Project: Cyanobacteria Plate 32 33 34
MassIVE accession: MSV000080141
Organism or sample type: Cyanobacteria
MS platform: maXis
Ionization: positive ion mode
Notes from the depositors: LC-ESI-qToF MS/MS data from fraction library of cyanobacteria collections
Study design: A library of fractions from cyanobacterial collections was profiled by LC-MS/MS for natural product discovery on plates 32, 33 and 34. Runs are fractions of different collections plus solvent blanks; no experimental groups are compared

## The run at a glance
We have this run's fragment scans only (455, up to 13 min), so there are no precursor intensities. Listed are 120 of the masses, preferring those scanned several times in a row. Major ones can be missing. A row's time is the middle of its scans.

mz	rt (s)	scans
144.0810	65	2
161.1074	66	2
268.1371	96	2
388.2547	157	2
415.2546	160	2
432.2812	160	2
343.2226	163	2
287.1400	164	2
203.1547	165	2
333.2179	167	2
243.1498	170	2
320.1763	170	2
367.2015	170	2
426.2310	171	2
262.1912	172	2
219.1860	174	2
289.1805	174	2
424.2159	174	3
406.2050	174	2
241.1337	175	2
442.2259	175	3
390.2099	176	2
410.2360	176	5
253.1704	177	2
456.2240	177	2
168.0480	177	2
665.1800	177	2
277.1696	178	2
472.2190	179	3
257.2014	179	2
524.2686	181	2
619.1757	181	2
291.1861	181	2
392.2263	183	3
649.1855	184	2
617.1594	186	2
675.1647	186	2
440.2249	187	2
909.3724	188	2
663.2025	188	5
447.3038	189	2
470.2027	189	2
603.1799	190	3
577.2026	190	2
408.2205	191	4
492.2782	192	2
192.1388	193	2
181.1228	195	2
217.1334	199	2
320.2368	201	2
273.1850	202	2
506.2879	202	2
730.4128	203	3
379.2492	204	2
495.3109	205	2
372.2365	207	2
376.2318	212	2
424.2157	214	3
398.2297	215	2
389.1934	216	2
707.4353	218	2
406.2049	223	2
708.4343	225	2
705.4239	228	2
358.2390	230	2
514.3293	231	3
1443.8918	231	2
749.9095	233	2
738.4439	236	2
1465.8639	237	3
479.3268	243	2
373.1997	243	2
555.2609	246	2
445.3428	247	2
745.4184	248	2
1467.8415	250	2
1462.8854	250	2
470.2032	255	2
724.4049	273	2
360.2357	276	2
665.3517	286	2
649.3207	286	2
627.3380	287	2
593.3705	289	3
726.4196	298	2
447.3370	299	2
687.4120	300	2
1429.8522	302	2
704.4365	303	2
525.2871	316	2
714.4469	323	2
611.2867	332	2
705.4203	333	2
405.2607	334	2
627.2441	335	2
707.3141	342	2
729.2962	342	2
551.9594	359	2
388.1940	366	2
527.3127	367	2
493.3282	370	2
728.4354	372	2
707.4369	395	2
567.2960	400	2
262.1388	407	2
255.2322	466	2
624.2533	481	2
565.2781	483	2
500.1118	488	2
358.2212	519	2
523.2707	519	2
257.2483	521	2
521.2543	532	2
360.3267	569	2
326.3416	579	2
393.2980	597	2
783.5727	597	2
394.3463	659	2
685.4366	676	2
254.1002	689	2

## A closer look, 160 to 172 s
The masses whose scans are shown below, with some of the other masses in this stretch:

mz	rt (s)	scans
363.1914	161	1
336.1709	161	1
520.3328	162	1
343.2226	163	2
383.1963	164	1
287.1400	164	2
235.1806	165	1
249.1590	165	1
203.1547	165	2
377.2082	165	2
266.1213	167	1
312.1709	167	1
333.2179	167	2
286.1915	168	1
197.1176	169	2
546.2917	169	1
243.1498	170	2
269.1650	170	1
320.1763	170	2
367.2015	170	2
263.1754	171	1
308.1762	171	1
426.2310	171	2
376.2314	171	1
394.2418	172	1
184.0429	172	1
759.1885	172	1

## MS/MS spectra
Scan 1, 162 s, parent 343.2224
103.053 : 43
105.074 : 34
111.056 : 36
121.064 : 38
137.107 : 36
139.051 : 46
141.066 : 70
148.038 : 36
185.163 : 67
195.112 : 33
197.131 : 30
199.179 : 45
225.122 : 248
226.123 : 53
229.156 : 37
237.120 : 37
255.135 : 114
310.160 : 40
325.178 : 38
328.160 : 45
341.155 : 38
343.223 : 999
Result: Fragments with one fitting formula: 137.107 C8H13N2+, 111.056 C5H7N2O+. Tentative formulas, best first: C17H31N2O5+, score 0.16. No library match.

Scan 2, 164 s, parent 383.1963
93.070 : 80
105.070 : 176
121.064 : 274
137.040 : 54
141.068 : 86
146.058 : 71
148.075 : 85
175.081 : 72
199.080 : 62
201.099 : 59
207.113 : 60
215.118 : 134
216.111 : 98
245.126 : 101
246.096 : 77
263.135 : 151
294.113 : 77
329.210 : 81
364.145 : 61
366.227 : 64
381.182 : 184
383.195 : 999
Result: Peaks explained: 294.113 C18H16NO3+, 215.118 C13H15N2O+, 207.113 C11H15N2O2+, 148.075 C9H10NO+, 105.070 C8H9+, 93.070 C7H9+. C22H27N2O4+; most likely C22H26N2O4 as [M+H]+. No structure assigned.

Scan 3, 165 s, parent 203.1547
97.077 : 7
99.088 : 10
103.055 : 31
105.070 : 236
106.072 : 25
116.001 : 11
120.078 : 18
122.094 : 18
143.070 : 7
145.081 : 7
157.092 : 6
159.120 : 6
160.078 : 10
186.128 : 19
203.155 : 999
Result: Tentative formulas, best first: C13H19N2+, score 0.89. The first would be C13H18N2 as [M+H]+. Under C13H19N2+: fragment formulas: 105.070 C8H9+, 103.055 C8H7+. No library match.

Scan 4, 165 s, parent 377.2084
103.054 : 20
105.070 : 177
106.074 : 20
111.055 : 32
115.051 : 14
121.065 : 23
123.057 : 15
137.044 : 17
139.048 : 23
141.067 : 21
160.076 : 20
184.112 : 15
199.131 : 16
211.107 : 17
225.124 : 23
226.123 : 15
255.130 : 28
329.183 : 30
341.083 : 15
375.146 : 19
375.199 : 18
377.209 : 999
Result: Fragments with one fitting formula: 111.055 C5H7N2O+, 105.070 C8H9+, 103.054 C8H7+. No formula scored well. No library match.

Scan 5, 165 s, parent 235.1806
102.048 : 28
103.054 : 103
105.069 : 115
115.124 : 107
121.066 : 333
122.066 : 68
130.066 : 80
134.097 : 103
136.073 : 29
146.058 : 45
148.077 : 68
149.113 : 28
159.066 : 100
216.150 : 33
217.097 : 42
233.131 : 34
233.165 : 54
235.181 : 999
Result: Assigned product ions: 148.077 C9H10NO+, 134.097 C9H12N+, 121.066 C8H9O+, 115.124 C6H15N2+, 105.069 C8H9+, 103.054 C8H7+. C14H23N2O+; most likely C14H22N2O as [M+H]+. No structure assigned. (p = 0.80)

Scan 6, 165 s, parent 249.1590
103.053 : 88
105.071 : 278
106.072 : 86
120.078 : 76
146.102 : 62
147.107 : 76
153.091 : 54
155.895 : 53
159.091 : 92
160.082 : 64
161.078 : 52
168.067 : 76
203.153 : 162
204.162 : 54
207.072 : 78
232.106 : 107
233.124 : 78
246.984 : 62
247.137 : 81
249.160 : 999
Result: Mass differences fit CH2O2 to 203.153. Fragments with one fitting formula: 159.091 C10H11N2+, 105.071 C8H9+. Often a marker: 159.091 (tryptophan immonium); isomers are possible. No formula scored well. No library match.

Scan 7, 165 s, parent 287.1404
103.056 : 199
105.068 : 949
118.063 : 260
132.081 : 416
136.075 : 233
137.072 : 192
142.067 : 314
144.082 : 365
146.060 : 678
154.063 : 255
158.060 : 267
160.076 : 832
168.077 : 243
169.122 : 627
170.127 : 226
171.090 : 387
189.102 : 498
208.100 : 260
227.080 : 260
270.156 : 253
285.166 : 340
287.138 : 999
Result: Best ion formula, uncertain: C16H19N2O3+.

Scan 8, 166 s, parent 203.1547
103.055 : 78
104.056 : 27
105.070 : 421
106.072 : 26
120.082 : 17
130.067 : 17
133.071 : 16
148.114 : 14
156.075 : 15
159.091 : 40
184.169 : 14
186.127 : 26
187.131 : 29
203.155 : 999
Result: Ion formula C13H19N2+; adduct and structure open. (p = 0.99).
Ranked candidates for C13H18N2 [M+H]+: 0.10 1-(2-phenylethyl)piperidin-2-imine, N=C1CCCCN1CCc1ccccc1; 0.90 none of these

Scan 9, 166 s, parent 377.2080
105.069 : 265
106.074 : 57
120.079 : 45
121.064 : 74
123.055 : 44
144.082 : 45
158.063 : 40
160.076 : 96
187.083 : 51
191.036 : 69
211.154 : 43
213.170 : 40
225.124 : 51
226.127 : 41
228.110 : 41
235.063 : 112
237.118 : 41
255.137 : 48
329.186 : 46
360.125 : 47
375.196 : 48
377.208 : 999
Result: Fragments with one fitting formula: 144.082 C10H10N+, 105.069 C8H9+. No formula scored well. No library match.

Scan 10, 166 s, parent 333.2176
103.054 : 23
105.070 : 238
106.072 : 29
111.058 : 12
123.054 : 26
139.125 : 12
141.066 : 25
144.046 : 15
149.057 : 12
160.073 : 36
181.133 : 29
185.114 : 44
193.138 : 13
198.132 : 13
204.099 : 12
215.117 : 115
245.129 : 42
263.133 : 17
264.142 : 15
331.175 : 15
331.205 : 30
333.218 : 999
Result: C19H29N2O3+; most likely C19H28N2O3 as [M+H]+. No structure assigned. (p = 0.83)

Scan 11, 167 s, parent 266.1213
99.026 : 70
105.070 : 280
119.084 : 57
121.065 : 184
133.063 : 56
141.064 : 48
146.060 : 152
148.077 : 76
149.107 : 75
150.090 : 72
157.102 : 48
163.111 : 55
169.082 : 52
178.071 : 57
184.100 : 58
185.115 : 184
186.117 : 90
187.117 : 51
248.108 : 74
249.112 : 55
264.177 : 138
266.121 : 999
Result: Best ion formula, uncertain: C14H20NO2S+.

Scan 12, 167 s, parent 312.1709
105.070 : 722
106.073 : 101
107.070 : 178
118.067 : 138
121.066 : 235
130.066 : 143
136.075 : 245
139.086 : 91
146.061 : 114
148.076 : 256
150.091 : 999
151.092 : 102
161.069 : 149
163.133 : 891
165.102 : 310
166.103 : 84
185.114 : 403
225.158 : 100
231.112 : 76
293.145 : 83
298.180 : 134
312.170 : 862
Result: Ion formula C18H22N3O2+; adduct and structure open. (p = 0.99)

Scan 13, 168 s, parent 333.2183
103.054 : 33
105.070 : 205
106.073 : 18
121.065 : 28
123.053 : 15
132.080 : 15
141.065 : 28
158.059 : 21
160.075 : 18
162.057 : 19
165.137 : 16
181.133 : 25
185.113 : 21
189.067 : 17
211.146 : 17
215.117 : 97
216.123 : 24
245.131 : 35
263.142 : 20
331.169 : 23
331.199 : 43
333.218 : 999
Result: C19H29N2O3+; most likely C19H28N2O3 as [M+H]+. No structure assigned. A better scan would help confirm this. (p = 0.77)

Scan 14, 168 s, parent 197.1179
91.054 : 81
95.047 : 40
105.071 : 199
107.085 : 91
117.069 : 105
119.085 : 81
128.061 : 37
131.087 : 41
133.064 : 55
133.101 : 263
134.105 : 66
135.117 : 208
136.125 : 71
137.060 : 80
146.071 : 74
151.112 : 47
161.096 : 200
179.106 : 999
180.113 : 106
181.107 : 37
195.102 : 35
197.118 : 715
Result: Mass differences fit H2O to 179.106, 2 H2O to 161.096, CH2O2 + H2O to 133.101. [M+H]+ of C11H16O3, probably Loliolide, CC1(C)CC(O)CC2(C)OC(=O)C=C12. (p = 0.81).
Ranked candidates for C11H16O3 [M+H]+: 0.81 Loliolide, CC1(C)CC(O)CC2(C)OC(=O)C=C12; 0.19 none of these

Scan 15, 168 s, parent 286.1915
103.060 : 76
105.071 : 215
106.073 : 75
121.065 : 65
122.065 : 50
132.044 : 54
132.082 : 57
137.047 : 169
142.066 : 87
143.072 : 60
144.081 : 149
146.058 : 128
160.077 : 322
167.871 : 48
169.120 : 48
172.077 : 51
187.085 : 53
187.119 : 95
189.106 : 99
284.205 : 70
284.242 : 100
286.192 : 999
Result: C17H24N3O+; most likely C17H23N3O as [M+H]+. No structure assigned.

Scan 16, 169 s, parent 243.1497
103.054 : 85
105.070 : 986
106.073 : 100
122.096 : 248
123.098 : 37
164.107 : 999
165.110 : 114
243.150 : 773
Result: Assigned ions: 164.107 C10H14NO+, 105.070 C8H9+. C15H19N2O+; most likely C15H18N2O as [M+H]+. No structure assigned. (p = 0.81)

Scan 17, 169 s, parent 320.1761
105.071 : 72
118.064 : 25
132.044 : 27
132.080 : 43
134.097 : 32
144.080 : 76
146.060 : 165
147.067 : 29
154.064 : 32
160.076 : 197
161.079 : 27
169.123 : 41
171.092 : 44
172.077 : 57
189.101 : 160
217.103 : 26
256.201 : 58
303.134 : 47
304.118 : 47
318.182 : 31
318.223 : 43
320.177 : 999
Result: C20H22N3O+; most likely C20H21N3O as [M+H]+. No structure assigned. A better scan would help confirm this. (p = 0.75)

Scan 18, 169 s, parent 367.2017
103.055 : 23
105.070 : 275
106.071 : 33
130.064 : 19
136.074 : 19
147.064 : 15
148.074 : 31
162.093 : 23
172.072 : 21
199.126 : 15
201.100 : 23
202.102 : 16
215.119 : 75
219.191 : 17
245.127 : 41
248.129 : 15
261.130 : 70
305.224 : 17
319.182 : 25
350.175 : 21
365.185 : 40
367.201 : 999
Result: C22H27N2O3+; most likely C22H26N2O3 as [M+H]+. No structure assigned. (p = 0.89)

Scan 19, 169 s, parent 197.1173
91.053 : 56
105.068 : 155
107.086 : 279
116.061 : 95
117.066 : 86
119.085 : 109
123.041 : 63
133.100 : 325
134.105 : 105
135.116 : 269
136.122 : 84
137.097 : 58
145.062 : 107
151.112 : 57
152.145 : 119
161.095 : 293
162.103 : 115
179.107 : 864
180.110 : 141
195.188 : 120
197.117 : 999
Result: Mass differences fit H2O to 179.107, 2 H2O to 161.095, CH2O2 + H2O to 133.100. [M+H]+ of C11H16O3, probably Loliolide, CC1(C)CC(O)CC2(C)OC(=O)C=C12. A better scan would help confirm this. (p = 0.82).
Ranked candidates for C11H16O3 [M+H]+: 0.82 Loliolide, CC1(C)CC(O)CC2(C)OC(=O)C=C12; 0.18 none of these

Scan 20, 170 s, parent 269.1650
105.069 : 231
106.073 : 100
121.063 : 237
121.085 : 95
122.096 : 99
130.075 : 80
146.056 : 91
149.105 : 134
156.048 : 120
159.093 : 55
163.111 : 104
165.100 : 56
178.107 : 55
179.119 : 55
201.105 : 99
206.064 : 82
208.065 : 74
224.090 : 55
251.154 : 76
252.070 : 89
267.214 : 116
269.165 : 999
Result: Mass differences fit H2O to 251.154. Peaks explained: 163.111 C11H15O+, 105.069 C8H9+. C17H21N2O+; most likely C17H20N2O as [M+H]+. No structure assigned.

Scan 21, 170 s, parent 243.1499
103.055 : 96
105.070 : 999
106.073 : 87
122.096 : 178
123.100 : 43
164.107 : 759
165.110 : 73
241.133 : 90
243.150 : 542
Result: C15H19N2O+; most likely C15H18N2O as [M+H]+. No structure assigned. (p = 0.81)

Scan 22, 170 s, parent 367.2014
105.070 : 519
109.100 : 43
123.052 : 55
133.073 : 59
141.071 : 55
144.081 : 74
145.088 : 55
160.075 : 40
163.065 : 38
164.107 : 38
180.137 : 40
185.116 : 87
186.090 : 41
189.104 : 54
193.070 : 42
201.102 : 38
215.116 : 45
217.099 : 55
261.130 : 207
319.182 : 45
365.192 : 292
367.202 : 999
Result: C22H27N2O3+; most likely C22H26N2O3 as [M+H]+. No structure assigned. (p = 0.83)

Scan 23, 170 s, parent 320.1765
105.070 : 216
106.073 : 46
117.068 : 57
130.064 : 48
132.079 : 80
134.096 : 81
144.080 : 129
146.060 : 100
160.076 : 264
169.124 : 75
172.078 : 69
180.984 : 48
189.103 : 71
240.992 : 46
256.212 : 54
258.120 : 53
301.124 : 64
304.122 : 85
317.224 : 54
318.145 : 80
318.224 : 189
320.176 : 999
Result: C20H22N3O+; most likely C20H21N3O as [M+H]+. No structure assigned.

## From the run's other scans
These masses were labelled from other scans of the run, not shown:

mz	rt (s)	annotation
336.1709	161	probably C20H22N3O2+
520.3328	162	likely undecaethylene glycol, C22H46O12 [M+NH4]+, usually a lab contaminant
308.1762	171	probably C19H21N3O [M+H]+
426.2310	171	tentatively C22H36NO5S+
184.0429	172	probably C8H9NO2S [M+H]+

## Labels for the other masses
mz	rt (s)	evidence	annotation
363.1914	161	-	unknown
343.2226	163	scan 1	unknown
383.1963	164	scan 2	probably C22H26N2O4 [M+H]+
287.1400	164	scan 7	tentatively C16H19N2O3+
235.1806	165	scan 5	probably C14H22N2O [M+H]+
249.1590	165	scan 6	unknown
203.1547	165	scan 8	C13H19N2+
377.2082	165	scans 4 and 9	unknown
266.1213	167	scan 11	tentatively C14H20NO2S+
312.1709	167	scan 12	C18H22N3O2+
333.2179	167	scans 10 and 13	probably C19H28N2O3 [M+H]+
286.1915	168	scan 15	probably C17H23N3O [M+H]+
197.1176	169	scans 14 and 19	likely Loliolide, C11H16O3 [M+H]+
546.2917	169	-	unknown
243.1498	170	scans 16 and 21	probably C15H18N2O [M+H]+
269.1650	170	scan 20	probably C17H20N2O [M+H]+
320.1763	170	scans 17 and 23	probably C20H21N3O [M+H]+
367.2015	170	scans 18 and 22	probably C22H26N2O3 [M+H]+
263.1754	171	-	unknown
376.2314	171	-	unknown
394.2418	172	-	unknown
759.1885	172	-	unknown